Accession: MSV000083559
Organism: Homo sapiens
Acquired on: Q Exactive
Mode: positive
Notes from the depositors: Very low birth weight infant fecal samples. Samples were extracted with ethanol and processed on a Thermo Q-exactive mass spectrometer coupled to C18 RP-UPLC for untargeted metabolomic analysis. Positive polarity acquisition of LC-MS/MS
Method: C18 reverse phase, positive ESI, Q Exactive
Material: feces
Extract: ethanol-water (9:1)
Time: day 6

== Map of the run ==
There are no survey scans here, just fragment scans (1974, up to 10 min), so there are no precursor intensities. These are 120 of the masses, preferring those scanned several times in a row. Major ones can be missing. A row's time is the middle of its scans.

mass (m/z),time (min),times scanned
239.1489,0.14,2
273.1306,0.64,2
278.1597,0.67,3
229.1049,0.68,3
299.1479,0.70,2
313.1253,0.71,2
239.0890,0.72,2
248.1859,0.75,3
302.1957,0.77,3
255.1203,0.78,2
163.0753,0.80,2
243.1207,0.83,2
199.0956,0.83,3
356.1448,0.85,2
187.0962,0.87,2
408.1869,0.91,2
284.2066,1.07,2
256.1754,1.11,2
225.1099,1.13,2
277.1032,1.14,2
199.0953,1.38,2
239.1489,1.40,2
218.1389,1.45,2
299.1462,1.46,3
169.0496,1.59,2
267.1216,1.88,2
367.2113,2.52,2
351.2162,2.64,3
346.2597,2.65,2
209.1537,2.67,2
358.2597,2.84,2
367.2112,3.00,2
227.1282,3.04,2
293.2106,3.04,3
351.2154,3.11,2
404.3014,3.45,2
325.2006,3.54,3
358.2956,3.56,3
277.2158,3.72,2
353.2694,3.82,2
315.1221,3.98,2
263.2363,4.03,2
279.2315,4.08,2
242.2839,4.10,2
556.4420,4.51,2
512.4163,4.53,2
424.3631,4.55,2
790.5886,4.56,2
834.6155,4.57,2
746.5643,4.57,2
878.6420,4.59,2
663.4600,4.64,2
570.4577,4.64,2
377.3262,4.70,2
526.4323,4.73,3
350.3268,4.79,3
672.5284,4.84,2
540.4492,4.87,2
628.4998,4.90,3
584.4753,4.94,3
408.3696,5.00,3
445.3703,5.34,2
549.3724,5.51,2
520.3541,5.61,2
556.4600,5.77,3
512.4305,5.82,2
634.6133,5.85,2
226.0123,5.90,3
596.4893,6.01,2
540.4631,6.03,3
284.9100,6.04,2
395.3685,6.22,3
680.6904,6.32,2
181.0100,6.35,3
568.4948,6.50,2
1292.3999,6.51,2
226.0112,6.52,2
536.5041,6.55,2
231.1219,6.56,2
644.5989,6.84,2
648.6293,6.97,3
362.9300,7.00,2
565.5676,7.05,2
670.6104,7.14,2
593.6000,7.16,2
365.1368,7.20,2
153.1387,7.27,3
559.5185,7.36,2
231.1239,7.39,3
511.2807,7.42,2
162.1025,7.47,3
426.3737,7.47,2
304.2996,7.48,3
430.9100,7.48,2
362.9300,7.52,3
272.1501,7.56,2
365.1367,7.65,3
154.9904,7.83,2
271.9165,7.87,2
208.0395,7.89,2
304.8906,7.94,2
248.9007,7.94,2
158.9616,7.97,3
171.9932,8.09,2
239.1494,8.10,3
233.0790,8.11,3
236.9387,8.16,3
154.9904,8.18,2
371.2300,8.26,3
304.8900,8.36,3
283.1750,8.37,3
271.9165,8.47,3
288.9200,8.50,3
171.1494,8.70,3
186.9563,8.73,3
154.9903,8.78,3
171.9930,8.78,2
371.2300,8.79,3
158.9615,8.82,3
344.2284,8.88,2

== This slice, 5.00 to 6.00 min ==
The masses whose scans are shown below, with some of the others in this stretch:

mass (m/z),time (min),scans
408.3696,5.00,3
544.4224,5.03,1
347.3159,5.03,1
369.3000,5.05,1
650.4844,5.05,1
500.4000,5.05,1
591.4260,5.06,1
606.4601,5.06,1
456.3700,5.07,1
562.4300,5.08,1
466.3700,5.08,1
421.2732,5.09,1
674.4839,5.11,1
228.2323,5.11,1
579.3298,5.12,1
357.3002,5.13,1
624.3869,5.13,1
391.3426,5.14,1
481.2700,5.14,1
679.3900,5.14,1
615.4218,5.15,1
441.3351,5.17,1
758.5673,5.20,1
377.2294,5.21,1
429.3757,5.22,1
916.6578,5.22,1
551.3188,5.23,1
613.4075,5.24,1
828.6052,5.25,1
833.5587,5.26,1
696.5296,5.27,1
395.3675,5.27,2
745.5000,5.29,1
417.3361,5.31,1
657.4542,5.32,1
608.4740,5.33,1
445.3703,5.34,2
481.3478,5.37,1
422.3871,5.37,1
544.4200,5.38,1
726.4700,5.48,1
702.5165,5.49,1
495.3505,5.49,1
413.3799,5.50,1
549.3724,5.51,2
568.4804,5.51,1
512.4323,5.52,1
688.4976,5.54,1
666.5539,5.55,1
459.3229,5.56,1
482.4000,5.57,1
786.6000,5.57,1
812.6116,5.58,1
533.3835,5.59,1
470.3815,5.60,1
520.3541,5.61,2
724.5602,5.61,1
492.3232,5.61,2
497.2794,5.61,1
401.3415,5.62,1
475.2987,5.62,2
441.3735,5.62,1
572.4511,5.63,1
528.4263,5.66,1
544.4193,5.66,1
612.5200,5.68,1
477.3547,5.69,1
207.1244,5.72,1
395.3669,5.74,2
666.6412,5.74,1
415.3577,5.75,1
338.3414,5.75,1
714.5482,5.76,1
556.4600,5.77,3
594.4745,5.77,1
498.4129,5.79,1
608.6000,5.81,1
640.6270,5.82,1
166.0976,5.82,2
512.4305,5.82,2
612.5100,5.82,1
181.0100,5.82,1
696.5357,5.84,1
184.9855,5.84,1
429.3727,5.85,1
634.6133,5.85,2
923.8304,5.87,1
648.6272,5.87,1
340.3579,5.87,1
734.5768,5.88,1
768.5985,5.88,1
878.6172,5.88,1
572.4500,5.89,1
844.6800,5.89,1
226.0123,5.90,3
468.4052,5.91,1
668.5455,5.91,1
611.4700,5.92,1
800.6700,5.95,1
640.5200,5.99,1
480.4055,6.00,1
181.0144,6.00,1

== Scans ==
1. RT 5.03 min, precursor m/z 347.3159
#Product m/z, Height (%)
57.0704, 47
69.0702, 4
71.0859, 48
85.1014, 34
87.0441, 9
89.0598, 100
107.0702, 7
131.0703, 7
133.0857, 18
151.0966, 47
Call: Likely 2-[2-(2-tetradecoxyethoxy)ethoxy]ethanol, CCCCCCCCCCCCCCOCCOCCOCCO or a close isomer (C20H42O4, [M+H]+). Confidence 0.71.

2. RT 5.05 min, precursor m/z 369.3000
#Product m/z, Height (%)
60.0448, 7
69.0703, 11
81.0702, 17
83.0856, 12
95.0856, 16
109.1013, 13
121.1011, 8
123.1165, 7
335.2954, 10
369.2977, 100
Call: Elutes with scan 1, and together they fit one molecule, C20H42O4, as [M+H]+ there and [M+Na]+ here. Going by this scan only: Ion formula C22H41O4+; adduct and structure open. Confidence 1.00.

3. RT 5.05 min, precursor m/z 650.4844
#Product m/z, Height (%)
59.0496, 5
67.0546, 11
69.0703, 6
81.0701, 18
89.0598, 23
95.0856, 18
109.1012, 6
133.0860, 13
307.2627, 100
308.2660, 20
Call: Fragments: 307.2627 C20H35O2+, 95.0856 C7H11+, 81.0701 C6H9+. Ion C34H68NO10+, likely [M+NH4]+ of C34H64O10; structure open. Confidence 0.91. Class: Fatty Acyls.
Possible structures for C34H64O10 [M+NH4]+ (probability): CCCCCC=CCC=CCCCCCCCC(=O)OCCOCCOCCOCCOCCOCCOCCOCCO (in silico), p=0.19; something else, p=0.81

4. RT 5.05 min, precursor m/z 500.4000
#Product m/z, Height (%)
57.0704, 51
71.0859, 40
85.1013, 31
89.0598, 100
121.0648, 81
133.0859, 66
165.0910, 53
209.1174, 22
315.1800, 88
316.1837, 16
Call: Small ions: 89.0598 C4H9O2+, 85.1013 C6H13+, 71.0859 C5H11+, 57.0704 C4H9+.

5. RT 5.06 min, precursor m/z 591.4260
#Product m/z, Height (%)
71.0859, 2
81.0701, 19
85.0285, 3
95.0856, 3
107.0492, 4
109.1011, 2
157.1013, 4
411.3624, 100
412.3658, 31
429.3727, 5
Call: Mass differences fit C6H12O6 to 411.3624. Tentatively CCC(CCC(C)C1CCC2C3C(=O)C=C4CC(OC5OC(CO)C(O)C(O)C5O)CCC4(C)C3CCC12C)C(C)C or a related isomer (C35H58O7, [M+H]+). Confidence 0.67. Class: Steroids and steroid derivatives.

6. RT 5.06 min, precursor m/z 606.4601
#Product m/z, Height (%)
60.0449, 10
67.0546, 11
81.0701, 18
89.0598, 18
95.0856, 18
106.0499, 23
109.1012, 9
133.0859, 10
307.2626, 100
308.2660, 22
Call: Assigned product ions: 307.2626 C20H35O2+, 95.0856 C7H11+, 81.0701 C6H9+. Ion formula C32H64NO9+; adduct and structure open. Confidence 0.95. Class: Fatty Acyls.

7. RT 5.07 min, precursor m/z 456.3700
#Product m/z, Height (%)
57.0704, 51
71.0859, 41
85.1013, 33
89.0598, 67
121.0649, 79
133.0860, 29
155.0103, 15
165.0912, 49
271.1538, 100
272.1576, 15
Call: Small ions: 89.0598 C4H9O2+, 85.1013 C6H13+, 71.0859 C5H11+, 57.0704 C4H9+.

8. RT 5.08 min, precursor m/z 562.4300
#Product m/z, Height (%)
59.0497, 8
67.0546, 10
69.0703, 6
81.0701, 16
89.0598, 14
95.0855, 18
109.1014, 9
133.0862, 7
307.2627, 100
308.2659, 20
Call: Fragment formulas: 307.2627 C20H35O2+, 95.0855 C7H11+, 81.0701 C6H9+. Tentatively CCCCCC=CCC=CCCCCCCCC(=O)OCCOCCOCCOCCOCCOCCO or a related isomer (C30H56O8, [M+NH4]+). Confidence 0.62.

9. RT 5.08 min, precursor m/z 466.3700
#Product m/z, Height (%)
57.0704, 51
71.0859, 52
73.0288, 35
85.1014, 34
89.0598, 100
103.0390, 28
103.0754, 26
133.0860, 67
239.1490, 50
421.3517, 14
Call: Small ions: 89.0598 C4H9O2+, 85.1014 C6H13+, 73.0288 C3H5O2+, 71.0859 C5H11+, 57.0704 C4H9+.

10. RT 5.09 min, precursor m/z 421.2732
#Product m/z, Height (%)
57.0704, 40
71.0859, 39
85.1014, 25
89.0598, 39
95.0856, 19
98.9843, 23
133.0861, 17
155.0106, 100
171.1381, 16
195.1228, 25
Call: Assigned ions: 155.0106 C3H8O5P+, 98.9843 H4O4P+, 95.0856 C7H11+, 85.1014 C6H13+, 71.0859 C5H11+, 57.0704 C4H9+. Best ion formula, uncertain: C21H42O6P+. Confidence 0.70.

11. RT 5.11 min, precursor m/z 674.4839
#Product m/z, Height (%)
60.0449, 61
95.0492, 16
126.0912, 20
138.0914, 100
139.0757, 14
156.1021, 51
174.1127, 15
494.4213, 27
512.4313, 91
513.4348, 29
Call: Mass differences fit C6H10O5 to 512.4313, C6H12O6 to 494.4213. Best ion formula, uncertain: C34H69NNaO10+. Another ion of the same compound would help confirm this. Confidence 0.64.

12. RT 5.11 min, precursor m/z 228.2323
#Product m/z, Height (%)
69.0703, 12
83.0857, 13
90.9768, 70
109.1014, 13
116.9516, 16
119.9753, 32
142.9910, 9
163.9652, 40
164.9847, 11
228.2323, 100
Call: Fragments: 109.1014 C8H13+, 83.0857 C6H11+, 69.0703 C5H9+. Ion C14H30NO+, likely [M+H]+ of C14H29NO; structure open. Some main peaks are unassigned, so the spectrum may be mixed.

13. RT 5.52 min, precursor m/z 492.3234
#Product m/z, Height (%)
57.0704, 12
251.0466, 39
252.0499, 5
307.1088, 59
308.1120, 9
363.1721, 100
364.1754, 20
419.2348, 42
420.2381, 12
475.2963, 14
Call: Mass differences fit NH3 to 475.2963. [M+NH4]+ of C28H43O4P; best candidate, uncertain: bis(2,4-ditert-butylphenyl) hydrogen phosphate, CC(C)(C)c1ccc(OP(=O)(O)Oc2ccc(C(C)(C)C)cc2C(C)(C)C)c(C(C)(C)C)c1. Confidence 0.64. Class: Organic phosphoric acids and derivatives.
Possible structures for C28H43O4P [M+NH4]+ (probability): bis(2,4-ditert-butylphenyl) hydrogen phosphate, CC(C)(C)c1ccc(OP(=O)(O)Oc2ccc(C(C)(C)C)cc2C(C)(C)C)c(C(C)(C)C)c1, p=0.64; bis(2,6-ditert-butylphenyl) hydrogen phosphate, CC(C)(C)c1cccc(C(C)(C)C)c1OP(=O)(O)Oc1c(C(C)(C)C)cccc1C(C)(C)C, p=0.04; bis(3,5-ditert-butylphenyl) hydrogen phosphate, CC(C)(C)c1cc(OP(=O)(O)Oc2cc(C(C)(C)C)cc(C(C)(C)C)c2)cc(C(C)(C)C)c1, p=0.03; something else, p=0.29

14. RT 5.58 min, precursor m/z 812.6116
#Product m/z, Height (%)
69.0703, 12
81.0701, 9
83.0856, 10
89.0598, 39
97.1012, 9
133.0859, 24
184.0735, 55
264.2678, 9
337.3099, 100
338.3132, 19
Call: Fragment formulas: 337.3099 C22H41O2+, 184.0735 C5H15NO4P+. [M+H]+ of PC 38:3, C46H86NO8P (rule-based lipid annotation). Sum composition; the individual chains are not resolved.

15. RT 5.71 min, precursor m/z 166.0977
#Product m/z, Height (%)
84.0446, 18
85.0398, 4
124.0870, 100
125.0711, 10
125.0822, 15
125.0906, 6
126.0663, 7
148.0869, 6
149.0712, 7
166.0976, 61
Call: Ion formula C8H12N3O+; adduct and structure open. Confidence 0.99.

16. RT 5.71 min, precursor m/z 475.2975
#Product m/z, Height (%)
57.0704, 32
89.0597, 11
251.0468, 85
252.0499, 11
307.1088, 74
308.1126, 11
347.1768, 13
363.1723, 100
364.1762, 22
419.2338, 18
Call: Comes out with scan 13, and the two masses fit one molecule, C28H43O4P, as [M+NH4]+ there and [M+H]+ here. So this ion is probably C28H44O4P+.
Possible structures for C28H43O4P [M+H]+ (probability): bis(2,4-ditert-butylphenyl) hydrogen phosphate, CC(C)(C)c1ccc(OP(=O)(O)Oc2ccc(C(C)(C)C)cc2C(C)(C)C)c(C(C)(C)C)c1, p=0.49; bis(3,5-ditert-butylphenyl) hydrogen phosphate, CC(C)(C)c1cc(OP(=O)(O)Oc2cc(C(C)(C)C)cc(C(C)(C)C)c2)cc(C(C)(C)C)c1, p=0.04; CC(C)(C)CC(C)(C)c1ccc(OP(=O)(O)Oc2ccc(C(C)(C)CC(C)(C)C)cc2)cc1, p=0.04; bis(2,6-ditert-butylphenyl) hydrogen phosphate, CC(C)(C)c1cccc(C(C)(C)C)c1OP(=O)(O)Oc1c(C(C)(C)C)cccc1C(C)(C)C, p=0.03; something else, p=0.40

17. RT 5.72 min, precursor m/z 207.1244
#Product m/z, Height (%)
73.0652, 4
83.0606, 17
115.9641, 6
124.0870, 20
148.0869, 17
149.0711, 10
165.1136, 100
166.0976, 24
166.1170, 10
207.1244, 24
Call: Ion C10H15N4O+, likely [M+H]+ of C10H14N4O; structure open. Confidence 0.80.

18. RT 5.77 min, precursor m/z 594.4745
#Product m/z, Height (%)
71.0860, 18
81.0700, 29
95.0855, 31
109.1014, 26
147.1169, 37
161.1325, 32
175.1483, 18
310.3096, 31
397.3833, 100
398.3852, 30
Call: Peaks explained: 397.3833 C29H49+, 161.1325 C12H17+, 147.1169 C11H15+. Ion formula C35H64NO6+; adduct and structure open. Confidence 1.00.

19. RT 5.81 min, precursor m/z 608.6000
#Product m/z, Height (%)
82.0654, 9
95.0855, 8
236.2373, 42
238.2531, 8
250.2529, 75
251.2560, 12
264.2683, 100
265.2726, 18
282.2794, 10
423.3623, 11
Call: [M+H]+ of Cer 39:1;O2, C39H77NO3 (rule-based lipid annotation).

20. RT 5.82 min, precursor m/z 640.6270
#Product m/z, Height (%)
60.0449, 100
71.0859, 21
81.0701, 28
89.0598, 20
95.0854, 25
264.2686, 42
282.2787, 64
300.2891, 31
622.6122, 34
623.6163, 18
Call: A weak lead: Cer 40:0;O3, C40H81NO4, [M+H]+. Confidence 0.61.

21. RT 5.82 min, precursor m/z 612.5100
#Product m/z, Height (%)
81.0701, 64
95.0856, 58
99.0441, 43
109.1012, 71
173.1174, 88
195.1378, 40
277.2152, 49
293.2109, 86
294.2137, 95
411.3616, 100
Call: Small ions: 109.1012 C8H13+, 95.0856 C7H11+, 81.0701 C6H9+.

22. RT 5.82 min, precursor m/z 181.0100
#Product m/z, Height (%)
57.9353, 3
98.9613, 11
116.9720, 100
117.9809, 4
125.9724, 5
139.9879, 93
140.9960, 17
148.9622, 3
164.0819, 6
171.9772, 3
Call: Likely inorganic or metal-containing ion. This scan alone may not settle the call. Confidence 0.76.

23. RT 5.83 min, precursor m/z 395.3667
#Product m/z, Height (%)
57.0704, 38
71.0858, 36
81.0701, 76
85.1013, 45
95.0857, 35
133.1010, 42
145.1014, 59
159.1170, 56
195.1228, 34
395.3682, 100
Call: Assigned product ions: 159.1170 C12H15+, 145.1014 C11H13+, 85.1013 C6H13+, 81.0701 C6H9+. Ion formula C29H47+; adduct and structure open. Confidence 0.99. Class: Steroids and steroid derivatives. May be an in-source fragment.

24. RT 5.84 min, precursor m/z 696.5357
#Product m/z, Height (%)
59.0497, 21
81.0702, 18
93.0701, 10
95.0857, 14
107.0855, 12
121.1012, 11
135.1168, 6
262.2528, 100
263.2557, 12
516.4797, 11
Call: Probably HexCer 34:3;O2, C40H73NO8, as [M+H]+. This scan alone may not settle the call. Confidence 0.74.

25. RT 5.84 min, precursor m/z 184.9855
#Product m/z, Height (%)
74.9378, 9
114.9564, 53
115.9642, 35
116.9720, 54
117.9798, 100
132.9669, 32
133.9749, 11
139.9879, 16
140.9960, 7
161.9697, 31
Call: Likely inorganic or metal-containing ion. Confidence 0.80.

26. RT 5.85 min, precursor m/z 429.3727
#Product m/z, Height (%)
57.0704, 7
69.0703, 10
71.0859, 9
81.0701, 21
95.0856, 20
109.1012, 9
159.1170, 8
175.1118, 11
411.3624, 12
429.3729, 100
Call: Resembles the [M+H-H2O]+ spectrum of cholestan-6-oxo-3,5-diol (LMST01010126) (CC(C)CCCC(C)C1CCC2C3CC(=O)C4(O)CC(O)CCC4(C)C3CCC12C, m/z 401.3414); the precursor differs by +C2H4. Ion formula C29H49O2+. Treat the relationship as a lead only.

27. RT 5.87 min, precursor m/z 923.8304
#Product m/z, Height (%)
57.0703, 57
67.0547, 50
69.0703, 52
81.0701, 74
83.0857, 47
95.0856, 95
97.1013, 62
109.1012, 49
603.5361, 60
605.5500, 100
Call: Small ions: 97.1013 C7H13+, 95.0856 C7H11+, 81.0701 C6H9+, 69.0703 C5H9+, 57.0703 C4H9+.

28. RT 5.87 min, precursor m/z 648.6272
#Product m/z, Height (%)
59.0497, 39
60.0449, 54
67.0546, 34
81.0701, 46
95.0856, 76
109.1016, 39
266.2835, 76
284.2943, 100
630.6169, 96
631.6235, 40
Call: Assigned ions: 630.6169 C42H80NO2+, 284.2943 C18H38NO+, 266.2835 C18H36N+, 95.0856 C7H11+. Ion C42H82NO3+, likely [M+H]+ of C42H81NO3; structure open. Confidence 0.90. Class: Sphingolipids.

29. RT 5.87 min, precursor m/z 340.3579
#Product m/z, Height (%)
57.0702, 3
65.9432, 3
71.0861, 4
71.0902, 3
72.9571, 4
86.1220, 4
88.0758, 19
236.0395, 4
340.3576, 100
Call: Best ion formula, uncertain: C22H46NO+. Confidence 0.79.
Possible structures for C22H45NO [M+H]+ (probability): Docosanamide, CCCCCCCCCCCCCCCCCCCCCC(N)=O, p=0.20; 4-octadecylmorpholine, CCCCCCCCCCCCCCCCCCN1CCOCC1, p=0.06; 2-methyl-N-octadecylpropanamide, CCCCCCCCCCCCCCCCCCNC(=O)C(C)C, p=0.05; 4-(16-methylheptadecyl)morpholine, CC(C)CCCCCCCCCCCCCCCN1CCOCC1, p=0.05; something else, p=0.64

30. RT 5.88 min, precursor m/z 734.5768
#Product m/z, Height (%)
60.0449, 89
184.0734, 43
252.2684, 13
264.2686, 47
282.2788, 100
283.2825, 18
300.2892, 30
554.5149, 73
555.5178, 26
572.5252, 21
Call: Mass differences fit C6H10O5 to 572.5252, C6H12O6 to 554.5149. Candidate ion formulas, none certain: C40H80NO10+ 0.57. Assuming C40H80NO10+: peaks explained: 554.5149 C34H68NO4+, 282.2788 C18H36NO+, 264.2686 C18H34N+, 60.0449 C2H6NO+. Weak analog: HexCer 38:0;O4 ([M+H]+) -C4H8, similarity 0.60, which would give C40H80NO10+.

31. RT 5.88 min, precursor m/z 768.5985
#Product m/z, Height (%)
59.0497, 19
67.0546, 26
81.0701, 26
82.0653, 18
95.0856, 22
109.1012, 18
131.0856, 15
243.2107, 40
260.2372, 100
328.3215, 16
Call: A weak lead: HexCer 38:3;O3, C44H81NO9, [M+H]+. Confidence 0.87.

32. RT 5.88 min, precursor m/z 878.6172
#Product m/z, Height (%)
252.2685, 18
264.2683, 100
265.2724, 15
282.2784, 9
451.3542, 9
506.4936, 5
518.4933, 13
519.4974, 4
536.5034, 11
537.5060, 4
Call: Fragment formulas: 536.5034 C34H66NO3+, 518.4933 C34H64NO2+, 264.2683 C18H34N+, 252.2685 C17H34N+. A weak lead: Hex2Cer 34:1;O3, C46H87NO14, [M+H]+. Confidence 0.72.

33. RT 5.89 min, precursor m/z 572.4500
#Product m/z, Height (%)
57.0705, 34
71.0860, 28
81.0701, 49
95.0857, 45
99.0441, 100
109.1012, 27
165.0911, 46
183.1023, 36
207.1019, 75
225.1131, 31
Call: Best ion formula, uncertain: C32H62NO7+. Confidence 0.78.

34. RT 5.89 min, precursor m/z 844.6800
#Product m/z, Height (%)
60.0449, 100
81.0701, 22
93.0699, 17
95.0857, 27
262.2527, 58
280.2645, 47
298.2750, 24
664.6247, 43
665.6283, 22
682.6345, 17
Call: A weak lead: HexCer 42:1;O4, C48H93NO10, [M+H]+. Confidence 0.62.

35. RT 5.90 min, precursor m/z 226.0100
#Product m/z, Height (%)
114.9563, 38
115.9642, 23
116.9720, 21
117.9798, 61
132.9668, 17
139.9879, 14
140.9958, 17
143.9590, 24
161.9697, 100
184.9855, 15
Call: Likely inorganic or metal-containing ion. Confidence 0.80.

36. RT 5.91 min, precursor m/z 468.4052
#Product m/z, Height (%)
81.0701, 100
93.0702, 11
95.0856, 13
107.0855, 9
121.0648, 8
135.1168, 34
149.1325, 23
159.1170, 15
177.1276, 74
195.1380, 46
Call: Assigned product ions: 195.1380 C12H19O2+, 177.1276 C12H17O+, 81.0701 C6H9+. Ion C28H54NO4+, likely [M+NH4]+ of C28H50O4; structure open. Confidence 0.93.

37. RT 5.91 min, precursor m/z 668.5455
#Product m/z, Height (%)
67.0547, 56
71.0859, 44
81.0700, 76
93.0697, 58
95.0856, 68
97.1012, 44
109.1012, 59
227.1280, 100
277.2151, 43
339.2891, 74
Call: Assigned ions: 227.1280 C12H19O4+, 81.0700 C6H9+. Best ion formula, uncertain: C39H74NO7+.

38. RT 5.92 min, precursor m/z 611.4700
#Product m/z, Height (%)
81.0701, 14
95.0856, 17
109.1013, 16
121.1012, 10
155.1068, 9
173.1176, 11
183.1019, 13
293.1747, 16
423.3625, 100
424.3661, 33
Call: Small ions: 121.1012 C9H13+, 109.1013 C8H13+, 95.0856 C7H11+, 81.0701 C6H9+.

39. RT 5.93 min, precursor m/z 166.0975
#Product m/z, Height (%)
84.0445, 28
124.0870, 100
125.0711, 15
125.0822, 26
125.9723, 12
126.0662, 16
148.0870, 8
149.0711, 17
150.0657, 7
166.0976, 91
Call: Fragment formulas: 149.0711 C8H9N2O+, 124.0870 C6H10N3+, 84.0445 C4H6NO+. Ion formula C8H12N3O+; adduct and structure open. Confidence 1.00.

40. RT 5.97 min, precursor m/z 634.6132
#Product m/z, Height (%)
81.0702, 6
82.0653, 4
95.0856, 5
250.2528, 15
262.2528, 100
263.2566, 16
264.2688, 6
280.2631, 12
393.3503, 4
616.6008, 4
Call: Assigned product ions: 280.2631 C18H34NO+, 262.2528 C18H32N+, 250.2528 C17H32N+. Ion C41H80NO3+, likely [M+H]+ of C41H79NO3; structure open. Confidence 0.97. Class: Fatty Acyls.

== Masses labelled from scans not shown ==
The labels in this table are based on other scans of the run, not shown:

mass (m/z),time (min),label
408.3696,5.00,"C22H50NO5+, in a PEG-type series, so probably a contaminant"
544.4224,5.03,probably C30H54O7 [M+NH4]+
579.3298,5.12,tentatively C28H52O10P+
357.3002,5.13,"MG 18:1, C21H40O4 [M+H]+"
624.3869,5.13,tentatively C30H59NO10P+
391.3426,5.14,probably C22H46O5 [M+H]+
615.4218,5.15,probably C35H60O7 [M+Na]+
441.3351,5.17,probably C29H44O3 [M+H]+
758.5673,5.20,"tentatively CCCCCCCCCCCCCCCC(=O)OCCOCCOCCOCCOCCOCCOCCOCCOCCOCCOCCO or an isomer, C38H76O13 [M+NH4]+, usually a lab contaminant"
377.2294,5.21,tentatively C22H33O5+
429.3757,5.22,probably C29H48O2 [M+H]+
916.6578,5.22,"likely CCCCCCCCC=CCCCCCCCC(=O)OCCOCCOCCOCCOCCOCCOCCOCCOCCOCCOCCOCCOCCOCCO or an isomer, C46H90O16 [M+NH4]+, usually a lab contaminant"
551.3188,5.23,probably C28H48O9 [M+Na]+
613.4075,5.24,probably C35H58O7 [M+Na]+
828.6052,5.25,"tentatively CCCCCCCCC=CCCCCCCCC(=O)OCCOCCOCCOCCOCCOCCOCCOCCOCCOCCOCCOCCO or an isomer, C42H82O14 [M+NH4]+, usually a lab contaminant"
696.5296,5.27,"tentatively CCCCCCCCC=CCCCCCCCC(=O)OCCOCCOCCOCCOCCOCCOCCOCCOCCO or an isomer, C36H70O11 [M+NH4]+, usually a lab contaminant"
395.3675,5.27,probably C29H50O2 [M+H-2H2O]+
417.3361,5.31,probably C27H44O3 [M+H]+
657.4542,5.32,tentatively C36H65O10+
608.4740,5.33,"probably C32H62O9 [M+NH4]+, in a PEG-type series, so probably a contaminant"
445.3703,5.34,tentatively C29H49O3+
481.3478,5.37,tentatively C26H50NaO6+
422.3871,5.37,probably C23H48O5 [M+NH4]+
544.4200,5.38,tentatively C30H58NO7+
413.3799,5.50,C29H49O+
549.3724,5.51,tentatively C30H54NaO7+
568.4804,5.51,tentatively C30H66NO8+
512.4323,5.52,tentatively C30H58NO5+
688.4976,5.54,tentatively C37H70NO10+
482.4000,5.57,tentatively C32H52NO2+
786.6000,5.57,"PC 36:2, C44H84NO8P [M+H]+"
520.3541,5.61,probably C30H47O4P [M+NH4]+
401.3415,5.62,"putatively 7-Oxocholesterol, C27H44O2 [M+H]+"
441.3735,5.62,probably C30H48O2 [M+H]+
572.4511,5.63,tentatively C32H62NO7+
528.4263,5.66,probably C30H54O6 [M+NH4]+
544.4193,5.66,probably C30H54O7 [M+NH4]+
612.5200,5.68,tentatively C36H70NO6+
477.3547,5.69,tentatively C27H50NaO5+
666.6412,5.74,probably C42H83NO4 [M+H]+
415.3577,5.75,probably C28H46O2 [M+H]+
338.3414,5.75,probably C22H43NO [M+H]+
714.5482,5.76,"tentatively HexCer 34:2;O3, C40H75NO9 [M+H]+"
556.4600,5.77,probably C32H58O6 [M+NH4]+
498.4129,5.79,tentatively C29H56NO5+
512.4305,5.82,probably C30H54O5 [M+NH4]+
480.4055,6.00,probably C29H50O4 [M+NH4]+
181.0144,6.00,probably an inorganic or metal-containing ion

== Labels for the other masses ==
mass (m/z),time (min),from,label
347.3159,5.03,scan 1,"likely 2-[2-(2-tetradecoxyethoxy)ethoxy]ethanol or an isomer, C20H42O4 [M+H]+, usually a lab contaminant"
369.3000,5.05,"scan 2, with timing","C22H41O4+, though it may just be [M+Na]+ of the molecule that gives 347.3159 (likely 2-[2-(2-tetradecoxyethoxy)ethoxy]ethanol or an isomer), usually a lab contaminant"
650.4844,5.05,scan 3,probably C34H64O10 [M+NH4]+
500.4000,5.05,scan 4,unknown
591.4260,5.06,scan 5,"tentatively CCC(CCC(C)C1CCC2C3C(=O)C=C4CC(OC5OC(CO)C(O)C(O)C5O)CCC4(C)C3CCC12C)C(C)C or an isomer, C35H58O7 [M+H]+"
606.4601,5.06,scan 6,C32H64NO9+
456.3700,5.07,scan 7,unknown
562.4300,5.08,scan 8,"tentatively CCCCCC=CCC=CCCCCCCCC(=O)OCCOCCOCCOCCOCCOCCO or an isomer, C30H56O8 [M+NH4]+, usually a lab contaminant"
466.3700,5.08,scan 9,unknown
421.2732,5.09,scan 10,tentatively C21H42O6P+
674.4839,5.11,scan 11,tentatively C34H69NNaO10+
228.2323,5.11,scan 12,probably C14H29NO [M+H]+ (the spectrum may be mixed)
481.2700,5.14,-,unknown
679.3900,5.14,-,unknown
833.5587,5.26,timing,"probably [M+Na]+ of the molecule that gives 828.6052 (C42H82O14), usually a lab contaminant"
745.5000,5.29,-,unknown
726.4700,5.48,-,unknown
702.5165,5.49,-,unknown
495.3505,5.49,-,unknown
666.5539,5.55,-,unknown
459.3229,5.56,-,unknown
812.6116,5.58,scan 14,"PC 38:3, C46H86NO8P [M+H]+"
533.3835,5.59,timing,probably [M+Na]+ of the molecule that gives 528.4263 (C30H54O6)
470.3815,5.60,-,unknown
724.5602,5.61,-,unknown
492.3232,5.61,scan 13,"tentatively bis(2,4-ditert-butylphenyl) hydrogen phosphate, C28H43O4P [M+NH4]+, usually a lab contaminant"
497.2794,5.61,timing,"probably [M+Na]+ of the molecule that gives 492.3232 (C28H43O4P), usually a lab contaminant"
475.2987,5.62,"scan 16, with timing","probably [M+H]+ of the molecule that gives 492.3232 (C28H43O4P), usually a lab contaminant"
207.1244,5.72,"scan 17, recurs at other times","probably C10H14N4O [M+H]+ (perhaps background, or a peak's tail)"
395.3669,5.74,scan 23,C29H47+
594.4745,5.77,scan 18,C35H64NO6+
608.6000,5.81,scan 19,"Cer 39:1;O2, C39H77NO3 [M+H]+"
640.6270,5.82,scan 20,"tentatively Cer 40:0;O3, C40H81NO4 [M+H]+"
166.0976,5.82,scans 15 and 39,C8H12N3O+
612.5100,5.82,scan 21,unknown
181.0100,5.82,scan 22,probably an inorganic or metal-containing ion
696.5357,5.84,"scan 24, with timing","likely HexCer 34:3;O2, C40H73NO8 [M+H]+, though it may just be [M+H-H2O]+ of the molecule that gives 714.5482 (tentatively HexCer 34:2;O3)"
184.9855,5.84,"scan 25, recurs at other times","probably an inorganic or metal-containing ion (perhaps background, or a peak's tail)"
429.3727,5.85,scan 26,C29H49O2+
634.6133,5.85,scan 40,probably C41H79NO3 [M+H]+
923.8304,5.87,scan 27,unknown
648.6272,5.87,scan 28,probably C42H81NO3 [M+H]+
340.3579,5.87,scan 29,tentatively C22H46NO+
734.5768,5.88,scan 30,unknown
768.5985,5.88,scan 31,"tentatively HexCer 38:3;O3, C44H81NO9 [M+H]+"
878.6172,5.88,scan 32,"tentatively Hex2Cer 34:1;O3, C46H87NO14 [M+H]+"
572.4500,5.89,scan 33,tentatively C32H62NO7+
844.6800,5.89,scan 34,"tentatively HexCer 42:1;O4, C48H93NO10 [M+H]+"
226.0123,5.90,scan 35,probably an inorganic or metal-containing ion
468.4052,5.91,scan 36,probably C28H50O4 [M+NH4]+
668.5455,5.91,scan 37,tentatively C39H74NO7+
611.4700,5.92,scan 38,unknown
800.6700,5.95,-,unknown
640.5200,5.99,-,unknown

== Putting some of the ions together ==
- At 5.25 min, 2 masses probably come from one molecule, tentatively CCCCCCCCC=CCCCCCCCC(=O)OCCOCCOCCOCCOCCOCCOCCOCCOCCOCCOCCOCCO or an isomer (C42H82O14), usually a lab contaminant: 828.6052 [M+NH4]+ and 833.5587 [M+Na]+.
- At 5.61 min, 3 masses probably come from one molecule, tentatively bis(2,4-ditert-butylphenyl) hydrogen phosphate (C28H43O4P), usually a lab contaminant: 492.3232 [M+NH4]+, 475.2987 [M+H]+ and 497.2794 [M+Na]+.
- At 5.66 min, 2 masses probably come from one molecule, C30H54O6: 528.4263 [M+NH4]+ and 533.3835 [M+Na]+.